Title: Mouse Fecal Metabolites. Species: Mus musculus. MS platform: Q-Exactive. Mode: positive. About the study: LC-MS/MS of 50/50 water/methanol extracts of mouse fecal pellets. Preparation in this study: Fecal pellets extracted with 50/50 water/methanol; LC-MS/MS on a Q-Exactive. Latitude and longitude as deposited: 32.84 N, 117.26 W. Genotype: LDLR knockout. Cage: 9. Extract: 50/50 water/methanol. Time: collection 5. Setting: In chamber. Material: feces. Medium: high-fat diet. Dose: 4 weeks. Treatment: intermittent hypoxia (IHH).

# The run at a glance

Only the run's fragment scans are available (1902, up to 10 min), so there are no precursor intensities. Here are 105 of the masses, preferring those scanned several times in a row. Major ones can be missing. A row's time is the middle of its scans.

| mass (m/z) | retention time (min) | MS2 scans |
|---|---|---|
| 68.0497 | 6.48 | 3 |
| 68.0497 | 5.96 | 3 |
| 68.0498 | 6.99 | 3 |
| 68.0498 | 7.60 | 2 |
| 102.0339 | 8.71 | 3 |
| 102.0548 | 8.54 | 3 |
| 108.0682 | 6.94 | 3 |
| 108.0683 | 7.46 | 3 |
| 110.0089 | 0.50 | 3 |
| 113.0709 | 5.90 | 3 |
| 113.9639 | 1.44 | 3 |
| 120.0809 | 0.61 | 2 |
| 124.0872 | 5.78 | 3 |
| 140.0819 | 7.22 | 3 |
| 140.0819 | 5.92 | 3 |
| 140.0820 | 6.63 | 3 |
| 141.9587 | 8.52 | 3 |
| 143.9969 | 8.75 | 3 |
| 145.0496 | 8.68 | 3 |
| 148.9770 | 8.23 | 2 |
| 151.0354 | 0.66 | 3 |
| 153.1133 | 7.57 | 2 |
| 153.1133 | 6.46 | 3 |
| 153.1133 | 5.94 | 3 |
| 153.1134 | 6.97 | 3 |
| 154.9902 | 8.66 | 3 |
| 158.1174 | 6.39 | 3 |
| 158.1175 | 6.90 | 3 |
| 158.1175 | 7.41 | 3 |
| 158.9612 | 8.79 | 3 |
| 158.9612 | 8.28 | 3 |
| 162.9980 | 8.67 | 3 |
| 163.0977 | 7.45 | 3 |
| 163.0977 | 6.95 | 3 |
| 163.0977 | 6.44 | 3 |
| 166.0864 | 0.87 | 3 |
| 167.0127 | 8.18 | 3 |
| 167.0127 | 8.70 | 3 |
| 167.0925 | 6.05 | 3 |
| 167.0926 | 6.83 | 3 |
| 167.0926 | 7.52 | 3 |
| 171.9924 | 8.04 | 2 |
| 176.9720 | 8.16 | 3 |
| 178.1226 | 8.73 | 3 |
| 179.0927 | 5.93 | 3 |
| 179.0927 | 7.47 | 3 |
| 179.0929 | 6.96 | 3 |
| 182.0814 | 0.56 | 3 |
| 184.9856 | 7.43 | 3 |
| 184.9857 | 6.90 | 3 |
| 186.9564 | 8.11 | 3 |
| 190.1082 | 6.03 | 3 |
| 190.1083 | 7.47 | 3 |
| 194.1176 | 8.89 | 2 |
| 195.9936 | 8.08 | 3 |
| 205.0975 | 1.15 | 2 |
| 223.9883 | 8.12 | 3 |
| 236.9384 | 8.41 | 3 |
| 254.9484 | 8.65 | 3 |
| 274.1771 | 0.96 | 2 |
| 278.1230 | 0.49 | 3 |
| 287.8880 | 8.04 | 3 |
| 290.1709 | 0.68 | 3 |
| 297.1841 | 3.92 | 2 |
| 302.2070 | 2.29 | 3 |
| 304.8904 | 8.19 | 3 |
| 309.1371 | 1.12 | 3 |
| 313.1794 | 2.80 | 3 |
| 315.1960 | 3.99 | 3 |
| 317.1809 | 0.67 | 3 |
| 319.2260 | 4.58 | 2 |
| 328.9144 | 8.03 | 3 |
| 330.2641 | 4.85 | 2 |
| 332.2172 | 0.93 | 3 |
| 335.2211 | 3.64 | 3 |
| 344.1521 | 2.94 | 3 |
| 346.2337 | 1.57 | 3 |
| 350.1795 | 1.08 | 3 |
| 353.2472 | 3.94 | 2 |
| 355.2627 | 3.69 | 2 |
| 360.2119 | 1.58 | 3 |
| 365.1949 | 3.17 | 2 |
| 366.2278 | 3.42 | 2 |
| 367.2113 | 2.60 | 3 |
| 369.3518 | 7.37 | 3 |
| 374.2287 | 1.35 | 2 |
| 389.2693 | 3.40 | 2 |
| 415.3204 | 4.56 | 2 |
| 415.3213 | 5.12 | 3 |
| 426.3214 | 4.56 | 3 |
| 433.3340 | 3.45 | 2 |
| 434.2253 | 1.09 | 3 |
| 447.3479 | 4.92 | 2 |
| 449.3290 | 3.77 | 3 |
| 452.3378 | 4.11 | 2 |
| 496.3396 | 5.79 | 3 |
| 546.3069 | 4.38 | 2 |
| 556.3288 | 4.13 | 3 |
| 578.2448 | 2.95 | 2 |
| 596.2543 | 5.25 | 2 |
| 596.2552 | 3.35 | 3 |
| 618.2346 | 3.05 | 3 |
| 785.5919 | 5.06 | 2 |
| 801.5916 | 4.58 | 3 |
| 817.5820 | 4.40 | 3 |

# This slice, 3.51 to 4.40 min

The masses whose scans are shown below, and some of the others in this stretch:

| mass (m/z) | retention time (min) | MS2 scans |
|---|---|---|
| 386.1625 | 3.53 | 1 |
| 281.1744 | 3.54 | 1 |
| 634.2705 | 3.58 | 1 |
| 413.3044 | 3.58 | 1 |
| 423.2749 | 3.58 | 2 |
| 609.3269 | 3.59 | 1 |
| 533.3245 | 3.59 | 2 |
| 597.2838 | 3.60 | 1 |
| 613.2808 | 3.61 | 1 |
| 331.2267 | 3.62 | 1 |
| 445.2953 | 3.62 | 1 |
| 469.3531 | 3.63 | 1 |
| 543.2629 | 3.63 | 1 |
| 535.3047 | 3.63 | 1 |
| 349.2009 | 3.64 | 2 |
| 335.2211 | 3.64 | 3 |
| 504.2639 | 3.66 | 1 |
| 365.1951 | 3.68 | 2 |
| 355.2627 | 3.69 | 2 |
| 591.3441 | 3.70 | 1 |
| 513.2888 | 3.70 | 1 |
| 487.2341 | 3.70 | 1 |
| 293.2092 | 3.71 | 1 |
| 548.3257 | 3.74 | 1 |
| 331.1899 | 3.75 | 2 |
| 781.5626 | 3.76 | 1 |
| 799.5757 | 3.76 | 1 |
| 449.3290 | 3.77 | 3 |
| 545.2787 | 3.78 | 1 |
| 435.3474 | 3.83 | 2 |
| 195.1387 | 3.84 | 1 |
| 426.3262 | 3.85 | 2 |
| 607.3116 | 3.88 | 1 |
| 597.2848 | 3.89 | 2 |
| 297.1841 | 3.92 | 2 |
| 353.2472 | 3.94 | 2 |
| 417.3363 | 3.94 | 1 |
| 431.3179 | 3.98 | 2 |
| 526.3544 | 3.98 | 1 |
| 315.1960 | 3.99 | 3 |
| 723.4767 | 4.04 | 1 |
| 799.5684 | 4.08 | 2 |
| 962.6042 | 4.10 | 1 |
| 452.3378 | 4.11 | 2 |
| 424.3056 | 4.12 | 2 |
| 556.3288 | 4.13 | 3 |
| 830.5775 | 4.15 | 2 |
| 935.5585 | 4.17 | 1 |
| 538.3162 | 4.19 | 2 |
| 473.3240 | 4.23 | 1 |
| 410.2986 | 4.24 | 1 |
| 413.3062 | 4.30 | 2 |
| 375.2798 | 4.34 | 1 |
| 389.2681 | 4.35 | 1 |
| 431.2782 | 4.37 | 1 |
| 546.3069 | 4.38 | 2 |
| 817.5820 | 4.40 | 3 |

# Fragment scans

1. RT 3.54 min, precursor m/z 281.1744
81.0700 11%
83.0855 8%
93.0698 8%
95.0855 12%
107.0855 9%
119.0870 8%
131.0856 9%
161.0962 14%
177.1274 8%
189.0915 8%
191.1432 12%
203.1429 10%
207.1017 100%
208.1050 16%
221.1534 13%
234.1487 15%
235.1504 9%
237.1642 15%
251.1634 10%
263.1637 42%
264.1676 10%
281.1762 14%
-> Precursor loses H2O to 263.1637, C2H4O2 to 221.1534. Assigned product ions: 263.1637 C16H23O3+, 207.1017 C12H15O3+, 161.0962 C11H13O+. Ion C16H25O4+, likely [M+H]+ of C16H24O4; structure open.

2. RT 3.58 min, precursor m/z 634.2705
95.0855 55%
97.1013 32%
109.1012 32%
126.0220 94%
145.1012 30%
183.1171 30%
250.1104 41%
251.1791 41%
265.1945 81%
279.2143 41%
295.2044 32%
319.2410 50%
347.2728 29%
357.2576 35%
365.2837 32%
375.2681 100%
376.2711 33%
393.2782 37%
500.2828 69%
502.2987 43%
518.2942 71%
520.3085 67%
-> Small ions: 145.1012 C11H13+, 109.1012 C8H13+, 97.1013 C7H13+, 95.0855 C7H11+. No confident formula. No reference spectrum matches.

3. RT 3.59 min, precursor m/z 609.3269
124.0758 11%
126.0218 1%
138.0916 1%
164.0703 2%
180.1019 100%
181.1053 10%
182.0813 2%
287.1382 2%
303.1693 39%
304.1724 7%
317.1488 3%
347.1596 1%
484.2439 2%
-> Assigned ions: 303.1693 C17H23N2O3+, 180.1019 C10H14NO2+, 124.0758 C7H10NO+. Tentative composition C33H45N4O7+.

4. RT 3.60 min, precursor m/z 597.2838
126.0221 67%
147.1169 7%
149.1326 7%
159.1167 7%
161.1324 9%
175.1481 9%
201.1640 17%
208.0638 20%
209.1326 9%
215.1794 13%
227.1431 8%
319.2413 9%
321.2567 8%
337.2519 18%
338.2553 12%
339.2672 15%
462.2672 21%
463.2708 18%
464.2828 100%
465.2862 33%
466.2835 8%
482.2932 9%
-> Assigned ions: 464.2828 C22H42NO9+, 126.0221 C2H8NO3S+. [M+NH4]+ of C26H45NO9S2; a weak lead is Taurochenodeoxycholic acid 3-sulfate, CC(CCC(=O)NCCS(=O)(=O)O)C1CCC2C3C(O)CC4CC(OS(=O)(=O)O)CCC4(C)C3CCC12C or something close to it.
Structure candidates for C26H45NO9S2 [M+NH4]+, most likely first: Taurochenodeoxycholic acid 3-sulfate, CC(CCC(=O)NCCS(=O)(=O)O)C1CCC2C3C(O)CC4CC(OS(=O)(=O)O)CCC4(C)C3CCC12C: 18% | Taurochenodeoxycholic acid 7-sulfate, CC(CCC(=O)NCCS(=O)(=O)O)C1CCC2C3C(OS(=O)(=O)O)CC4CC(O)CCC4(C)C3CCC12C: 4% | none of these: 78%

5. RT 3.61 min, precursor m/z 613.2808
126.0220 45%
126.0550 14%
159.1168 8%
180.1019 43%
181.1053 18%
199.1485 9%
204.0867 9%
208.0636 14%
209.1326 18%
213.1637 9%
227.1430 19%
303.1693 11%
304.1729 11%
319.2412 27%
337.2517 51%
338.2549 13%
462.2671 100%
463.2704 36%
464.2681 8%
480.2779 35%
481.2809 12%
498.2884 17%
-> [M+NH4]+ of C26H45NO10S2; a weak lead is 3-Sulfocholyltaurine, CC(CCC(=O)NCCS(=O)(=O)O)C1CCC2C3C(O)CC4CC(OS(=O)(=O)O)CCC4(C)C3CC(O)C12C or something close to it.
Structure candidates for C26H45NO10S2 [M+NH4]+, most likely first: 3-Sulfocholyltaurine, CC(CCC(=O)NCCS(=O)(=O)O)C1CCC2C3C(O)CC4CC(OS(=O)(=O)O)CCC4(C)C3CC(O)C12C: 28% | CC(CCC(=O)NCCS(=O)(=O)O)C1CCC2C3C(OS(=O)(=O)O)CC4CC(O)CCC4(C)C3CC(O)C12C: 14% | CC(CCC(=O)NCCS(=O)(=O)O)C1CCC2C3C(O)CC4CC(O)CCC4(C)C3CC(OS(=O)(=O)O)C12C (in silico): 3% | none of these: 55%

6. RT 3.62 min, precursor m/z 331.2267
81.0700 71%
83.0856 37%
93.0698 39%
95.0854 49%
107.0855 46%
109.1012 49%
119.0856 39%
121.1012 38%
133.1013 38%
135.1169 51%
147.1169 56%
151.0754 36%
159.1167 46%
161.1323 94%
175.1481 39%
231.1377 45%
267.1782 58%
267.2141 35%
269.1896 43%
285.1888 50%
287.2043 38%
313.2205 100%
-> Small ions: 161.1323 C12H17+, 147.1169 C11H15+, 135.1169 C10H15+, 109.1012 C8H13+, 81.0700 C6H9+. No confident formula. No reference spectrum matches.

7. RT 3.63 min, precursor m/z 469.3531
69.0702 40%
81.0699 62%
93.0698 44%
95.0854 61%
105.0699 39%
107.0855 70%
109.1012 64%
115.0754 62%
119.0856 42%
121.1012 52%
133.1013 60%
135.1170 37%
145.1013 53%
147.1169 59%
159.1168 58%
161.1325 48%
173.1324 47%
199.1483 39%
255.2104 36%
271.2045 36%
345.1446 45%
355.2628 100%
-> Ion C27H49O6+, likely [M+H]+ of C27H48O6; structure open. This scan alone may not settle the call.

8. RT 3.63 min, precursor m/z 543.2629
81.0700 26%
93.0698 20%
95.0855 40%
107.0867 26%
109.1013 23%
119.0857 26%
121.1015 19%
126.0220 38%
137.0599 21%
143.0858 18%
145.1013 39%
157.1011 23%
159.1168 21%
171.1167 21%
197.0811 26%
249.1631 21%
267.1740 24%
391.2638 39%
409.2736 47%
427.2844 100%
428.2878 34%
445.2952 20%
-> Small ions: 145.1013 C11H13+, 119.0857 C9H11+, 107.0867 C8H11+, 95.0855 C7H11+, 81.0700 C6H9+. No confident formula. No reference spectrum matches.

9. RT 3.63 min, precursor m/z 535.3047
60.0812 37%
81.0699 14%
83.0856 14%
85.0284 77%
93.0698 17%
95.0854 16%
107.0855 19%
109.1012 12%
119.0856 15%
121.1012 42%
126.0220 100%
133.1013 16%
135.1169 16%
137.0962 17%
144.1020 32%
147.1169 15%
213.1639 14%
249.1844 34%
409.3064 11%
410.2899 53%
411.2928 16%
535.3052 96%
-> Ion C25H47N2O8S+, likely [M+H]+ of C25H46N2O8S; structure open.
Structure candidates for C25H46N2O8S [M+H]+, most likely first: C[N+](C)(C)CC(CC(=O)[O-])OC(=O)CCCCCCCC=CCCCCCC(=O)NCCS(=O)(=O)O (in silico): 18% | none of these: 82%

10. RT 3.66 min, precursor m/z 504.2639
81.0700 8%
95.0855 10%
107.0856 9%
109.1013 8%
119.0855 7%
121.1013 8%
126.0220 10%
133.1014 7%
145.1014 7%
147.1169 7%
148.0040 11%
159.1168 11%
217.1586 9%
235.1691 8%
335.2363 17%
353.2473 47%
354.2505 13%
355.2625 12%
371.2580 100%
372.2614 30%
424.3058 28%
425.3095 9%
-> Precursor loses SO3 to 424.3058. Composition C24H42NO8S+; not identified further. This scan alone may not settle the call.

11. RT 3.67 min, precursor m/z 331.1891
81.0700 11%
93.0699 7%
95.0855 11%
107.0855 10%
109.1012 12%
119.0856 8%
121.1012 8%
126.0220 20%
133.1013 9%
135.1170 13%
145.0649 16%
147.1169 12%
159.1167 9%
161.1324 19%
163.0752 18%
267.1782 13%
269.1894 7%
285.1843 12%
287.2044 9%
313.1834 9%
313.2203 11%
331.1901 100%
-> Precursor loses CH2O2 to 285.1843. Composition C20H27O4+; not identified further.

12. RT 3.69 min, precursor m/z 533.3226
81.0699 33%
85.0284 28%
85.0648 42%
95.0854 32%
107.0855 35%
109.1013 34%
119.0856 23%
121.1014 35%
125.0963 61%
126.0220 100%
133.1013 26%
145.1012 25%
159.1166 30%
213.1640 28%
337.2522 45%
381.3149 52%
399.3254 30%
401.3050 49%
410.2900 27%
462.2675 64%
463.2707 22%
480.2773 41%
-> [M+NH4]+ of C26H45NO7S; a weak lead is Taurocholic acid, CC(CCC(=O)NCCS(=O)(=O)O)C1CCC2C3C(O)CC4CC(O)CCC4(C)C3CC(O)C12C or something close to it. Class: Steroids and steroid derivatives. This scan alone may not settle the call.
Structure candidates for C26H45NO7S [M+NH4]+, most likely first: CC(CCC(=O)NCCS(=O)(=O)O)C1CCC2C3(O)CCC4CC(O)CCC4(C)C3CC(O)C12C: 8% | Taurocholic acid, CC(CCC(=O)NCCS(=O)(=O)O)C1CCC2C3C(O)CC4CC(O)CCC4(C)C3CC(O)C12C: 8% | none of these: 84%

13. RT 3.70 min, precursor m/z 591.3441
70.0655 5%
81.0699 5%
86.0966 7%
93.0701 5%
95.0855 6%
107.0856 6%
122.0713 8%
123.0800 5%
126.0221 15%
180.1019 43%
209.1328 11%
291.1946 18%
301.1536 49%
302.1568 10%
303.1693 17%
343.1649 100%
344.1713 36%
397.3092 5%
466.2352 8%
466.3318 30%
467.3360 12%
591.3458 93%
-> Small ions: 107.0856 C8H11+, 95.0855 C7H11+, 86.0966 C5H12N+, 81.0699 C6H9+, 70.0655 C4H8N+. No confident formula. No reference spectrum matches.

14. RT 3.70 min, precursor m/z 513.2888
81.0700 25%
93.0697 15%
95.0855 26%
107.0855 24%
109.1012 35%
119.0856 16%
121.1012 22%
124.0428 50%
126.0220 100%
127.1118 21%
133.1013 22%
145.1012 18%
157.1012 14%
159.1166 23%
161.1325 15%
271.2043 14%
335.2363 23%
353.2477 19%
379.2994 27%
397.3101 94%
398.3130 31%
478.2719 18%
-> Composition C27H45O7S+; not identified further. This ion alone may not settle the call.

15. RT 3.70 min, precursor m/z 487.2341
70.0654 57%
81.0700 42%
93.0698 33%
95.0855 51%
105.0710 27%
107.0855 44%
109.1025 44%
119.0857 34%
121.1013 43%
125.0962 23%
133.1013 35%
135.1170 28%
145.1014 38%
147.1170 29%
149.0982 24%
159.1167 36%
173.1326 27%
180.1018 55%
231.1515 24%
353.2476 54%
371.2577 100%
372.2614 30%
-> Small ions: 145.1014 C11H13+, 107.0855 C8H11+, 95.0855 C7H11+, 81.0700 C6H9+, 70.0654 C4H8N+. No confident formula. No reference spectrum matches.

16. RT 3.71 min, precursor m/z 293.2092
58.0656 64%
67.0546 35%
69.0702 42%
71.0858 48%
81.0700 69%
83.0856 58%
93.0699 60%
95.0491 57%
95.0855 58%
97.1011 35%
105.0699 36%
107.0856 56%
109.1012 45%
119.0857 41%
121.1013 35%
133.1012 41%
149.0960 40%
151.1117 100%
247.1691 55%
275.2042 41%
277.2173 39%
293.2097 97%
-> Precursor loses C2H6O to 247.1691. Ion C18H29O3+, likely [M+H]+ of C18H28O3; structure open.

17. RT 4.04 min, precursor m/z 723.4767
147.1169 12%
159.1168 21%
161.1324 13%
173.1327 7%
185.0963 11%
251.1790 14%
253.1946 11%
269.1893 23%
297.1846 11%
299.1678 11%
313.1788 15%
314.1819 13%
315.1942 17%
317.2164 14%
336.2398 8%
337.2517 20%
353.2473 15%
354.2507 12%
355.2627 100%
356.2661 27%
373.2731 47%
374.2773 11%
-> Small ions: 173.1327 C13H17+, 161.1324 C12H17+, 159.1168 C12H15+, 147.1169 C11H15+. No confident formula. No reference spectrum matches.

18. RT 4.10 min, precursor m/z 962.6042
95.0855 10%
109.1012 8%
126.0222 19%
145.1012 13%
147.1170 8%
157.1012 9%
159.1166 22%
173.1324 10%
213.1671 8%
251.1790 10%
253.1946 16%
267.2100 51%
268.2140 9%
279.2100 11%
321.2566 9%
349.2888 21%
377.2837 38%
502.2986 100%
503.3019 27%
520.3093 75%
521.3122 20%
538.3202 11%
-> Small ions: 173.1324 C13H17+, 159.1166 C12H15+, 157.1012 C12H13+, 145.1012 C11H13+, 95.0855 C7H11+. No confident formula. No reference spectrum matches.

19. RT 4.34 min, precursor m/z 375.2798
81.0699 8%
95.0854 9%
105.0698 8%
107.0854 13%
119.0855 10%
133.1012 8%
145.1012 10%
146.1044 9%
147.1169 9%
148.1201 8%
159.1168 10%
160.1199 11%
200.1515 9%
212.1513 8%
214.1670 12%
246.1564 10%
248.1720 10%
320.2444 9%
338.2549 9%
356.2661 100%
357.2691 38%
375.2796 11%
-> Small ions: 159.1168 C12H15+, 147.1169 C11H15+, 145.1012 C11H13+, 119.0855 C9H11+, 107.0854 C8H11+. No confident formula. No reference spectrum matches.

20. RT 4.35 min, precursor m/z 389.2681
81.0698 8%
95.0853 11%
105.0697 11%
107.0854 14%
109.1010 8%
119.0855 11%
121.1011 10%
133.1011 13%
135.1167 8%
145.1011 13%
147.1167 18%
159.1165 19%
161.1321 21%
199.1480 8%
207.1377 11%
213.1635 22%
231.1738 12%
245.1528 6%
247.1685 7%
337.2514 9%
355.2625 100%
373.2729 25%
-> Composition C24H37O4+; not identified further. Class: Steroids and steroid derivatives.

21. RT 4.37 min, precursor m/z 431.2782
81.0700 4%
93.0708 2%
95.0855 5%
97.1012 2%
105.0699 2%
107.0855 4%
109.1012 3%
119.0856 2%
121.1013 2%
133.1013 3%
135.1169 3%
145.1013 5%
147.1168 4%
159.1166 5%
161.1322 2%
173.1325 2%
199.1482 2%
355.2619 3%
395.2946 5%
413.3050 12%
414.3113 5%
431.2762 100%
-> Tentative composition C24H40NaO5+.

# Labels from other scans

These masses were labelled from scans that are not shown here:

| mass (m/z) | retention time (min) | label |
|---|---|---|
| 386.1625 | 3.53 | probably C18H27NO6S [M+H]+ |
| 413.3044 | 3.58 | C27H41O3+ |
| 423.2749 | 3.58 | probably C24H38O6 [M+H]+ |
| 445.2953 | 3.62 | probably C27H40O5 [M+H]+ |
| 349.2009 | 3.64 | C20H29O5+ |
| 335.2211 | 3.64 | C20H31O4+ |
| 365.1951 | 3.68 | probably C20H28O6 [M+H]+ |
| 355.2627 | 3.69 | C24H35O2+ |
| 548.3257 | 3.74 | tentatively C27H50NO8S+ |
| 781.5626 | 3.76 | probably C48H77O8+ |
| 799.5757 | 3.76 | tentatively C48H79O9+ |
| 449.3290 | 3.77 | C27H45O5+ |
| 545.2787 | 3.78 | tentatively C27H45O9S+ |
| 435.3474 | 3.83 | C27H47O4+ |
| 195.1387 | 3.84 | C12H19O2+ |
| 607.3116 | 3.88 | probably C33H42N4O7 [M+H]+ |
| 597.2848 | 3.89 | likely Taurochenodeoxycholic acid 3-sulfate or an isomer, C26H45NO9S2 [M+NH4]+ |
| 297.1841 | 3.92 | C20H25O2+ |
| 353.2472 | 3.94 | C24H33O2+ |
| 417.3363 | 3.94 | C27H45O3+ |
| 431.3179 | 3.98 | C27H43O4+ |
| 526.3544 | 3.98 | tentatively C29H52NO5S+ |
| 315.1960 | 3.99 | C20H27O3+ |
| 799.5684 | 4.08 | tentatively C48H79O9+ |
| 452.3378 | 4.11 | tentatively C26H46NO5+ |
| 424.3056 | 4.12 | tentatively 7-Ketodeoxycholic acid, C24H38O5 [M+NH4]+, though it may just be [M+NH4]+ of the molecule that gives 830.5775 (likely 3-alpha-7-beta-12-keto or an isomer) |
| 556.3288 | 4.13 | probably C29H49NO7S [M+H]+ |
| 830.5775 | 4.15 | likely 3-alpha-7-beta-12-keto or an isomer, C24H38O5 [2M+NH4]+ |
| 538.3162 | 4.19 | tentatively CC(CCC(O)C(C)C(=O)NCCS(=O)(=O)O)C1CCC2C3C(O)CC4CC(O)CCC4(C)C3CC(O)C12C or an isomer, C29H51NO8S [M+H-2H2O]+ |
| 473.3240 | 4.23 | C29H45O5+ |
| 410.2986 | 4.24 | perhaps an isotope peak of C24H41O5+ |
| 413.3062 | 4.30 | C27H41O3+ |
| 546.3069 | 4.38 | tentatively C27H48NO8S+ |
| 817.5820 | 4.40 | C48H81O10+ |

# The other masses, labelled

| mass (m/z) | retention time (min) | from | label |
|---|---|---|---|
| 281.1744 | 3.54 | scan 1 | probably C16H24O4 [M+H]+ |
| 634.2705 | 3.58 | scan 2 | unassigned |
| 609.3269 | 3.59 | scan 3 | tentatively C33H45N4O7+ |
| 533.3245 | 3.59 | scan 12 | tentatively Taurocholic acid or an isomer, C26H45NO7S [M+NH4]+ |
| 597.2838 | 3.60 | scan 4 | tentatively Taurochenodeoxycholic acid 3-sulfate or an isomer, C26H45NO9S2 [M+NH4]+ |
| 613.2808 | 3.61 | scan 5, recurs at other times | tentatively 3-Sulfocholyltaurine or an isomer, C26H45NO10S2 [M+NH4]+ (perhaps background, or a peak's tail) |
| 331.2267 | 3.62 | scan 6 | unassigned |
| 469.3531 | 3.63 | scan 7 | probably C27H48O6 [M+H]+ |
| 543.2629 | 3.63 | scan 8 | unassigned |
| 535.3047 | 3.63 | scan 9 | probably C25H46N2O8S [M+H]+ |
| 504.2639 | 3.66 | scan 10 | probably C24H42NO8S+ |
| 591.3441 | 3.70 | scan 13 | unassigned |
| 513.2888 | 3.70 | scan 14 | probably C27H45O7S+ |
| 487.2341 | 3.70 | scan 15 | unassigned |
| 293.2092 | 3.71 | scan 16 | probably C18H28O3 [M+H]+ |
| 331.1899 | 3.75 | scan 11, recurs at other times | C20H27O4+ (perhaps background, or a peak's tail) |
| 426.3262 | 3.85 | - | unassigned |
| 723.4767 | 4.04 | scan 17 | unassigned |
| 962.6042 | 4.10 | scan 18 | unassigned |
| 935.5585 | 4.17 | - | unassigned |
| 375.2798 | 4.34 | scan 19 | unassigned |
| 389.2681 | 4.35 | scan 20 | C24H37O4+ |
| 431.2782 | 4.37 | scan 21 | tentatively C24H40NaO5+ |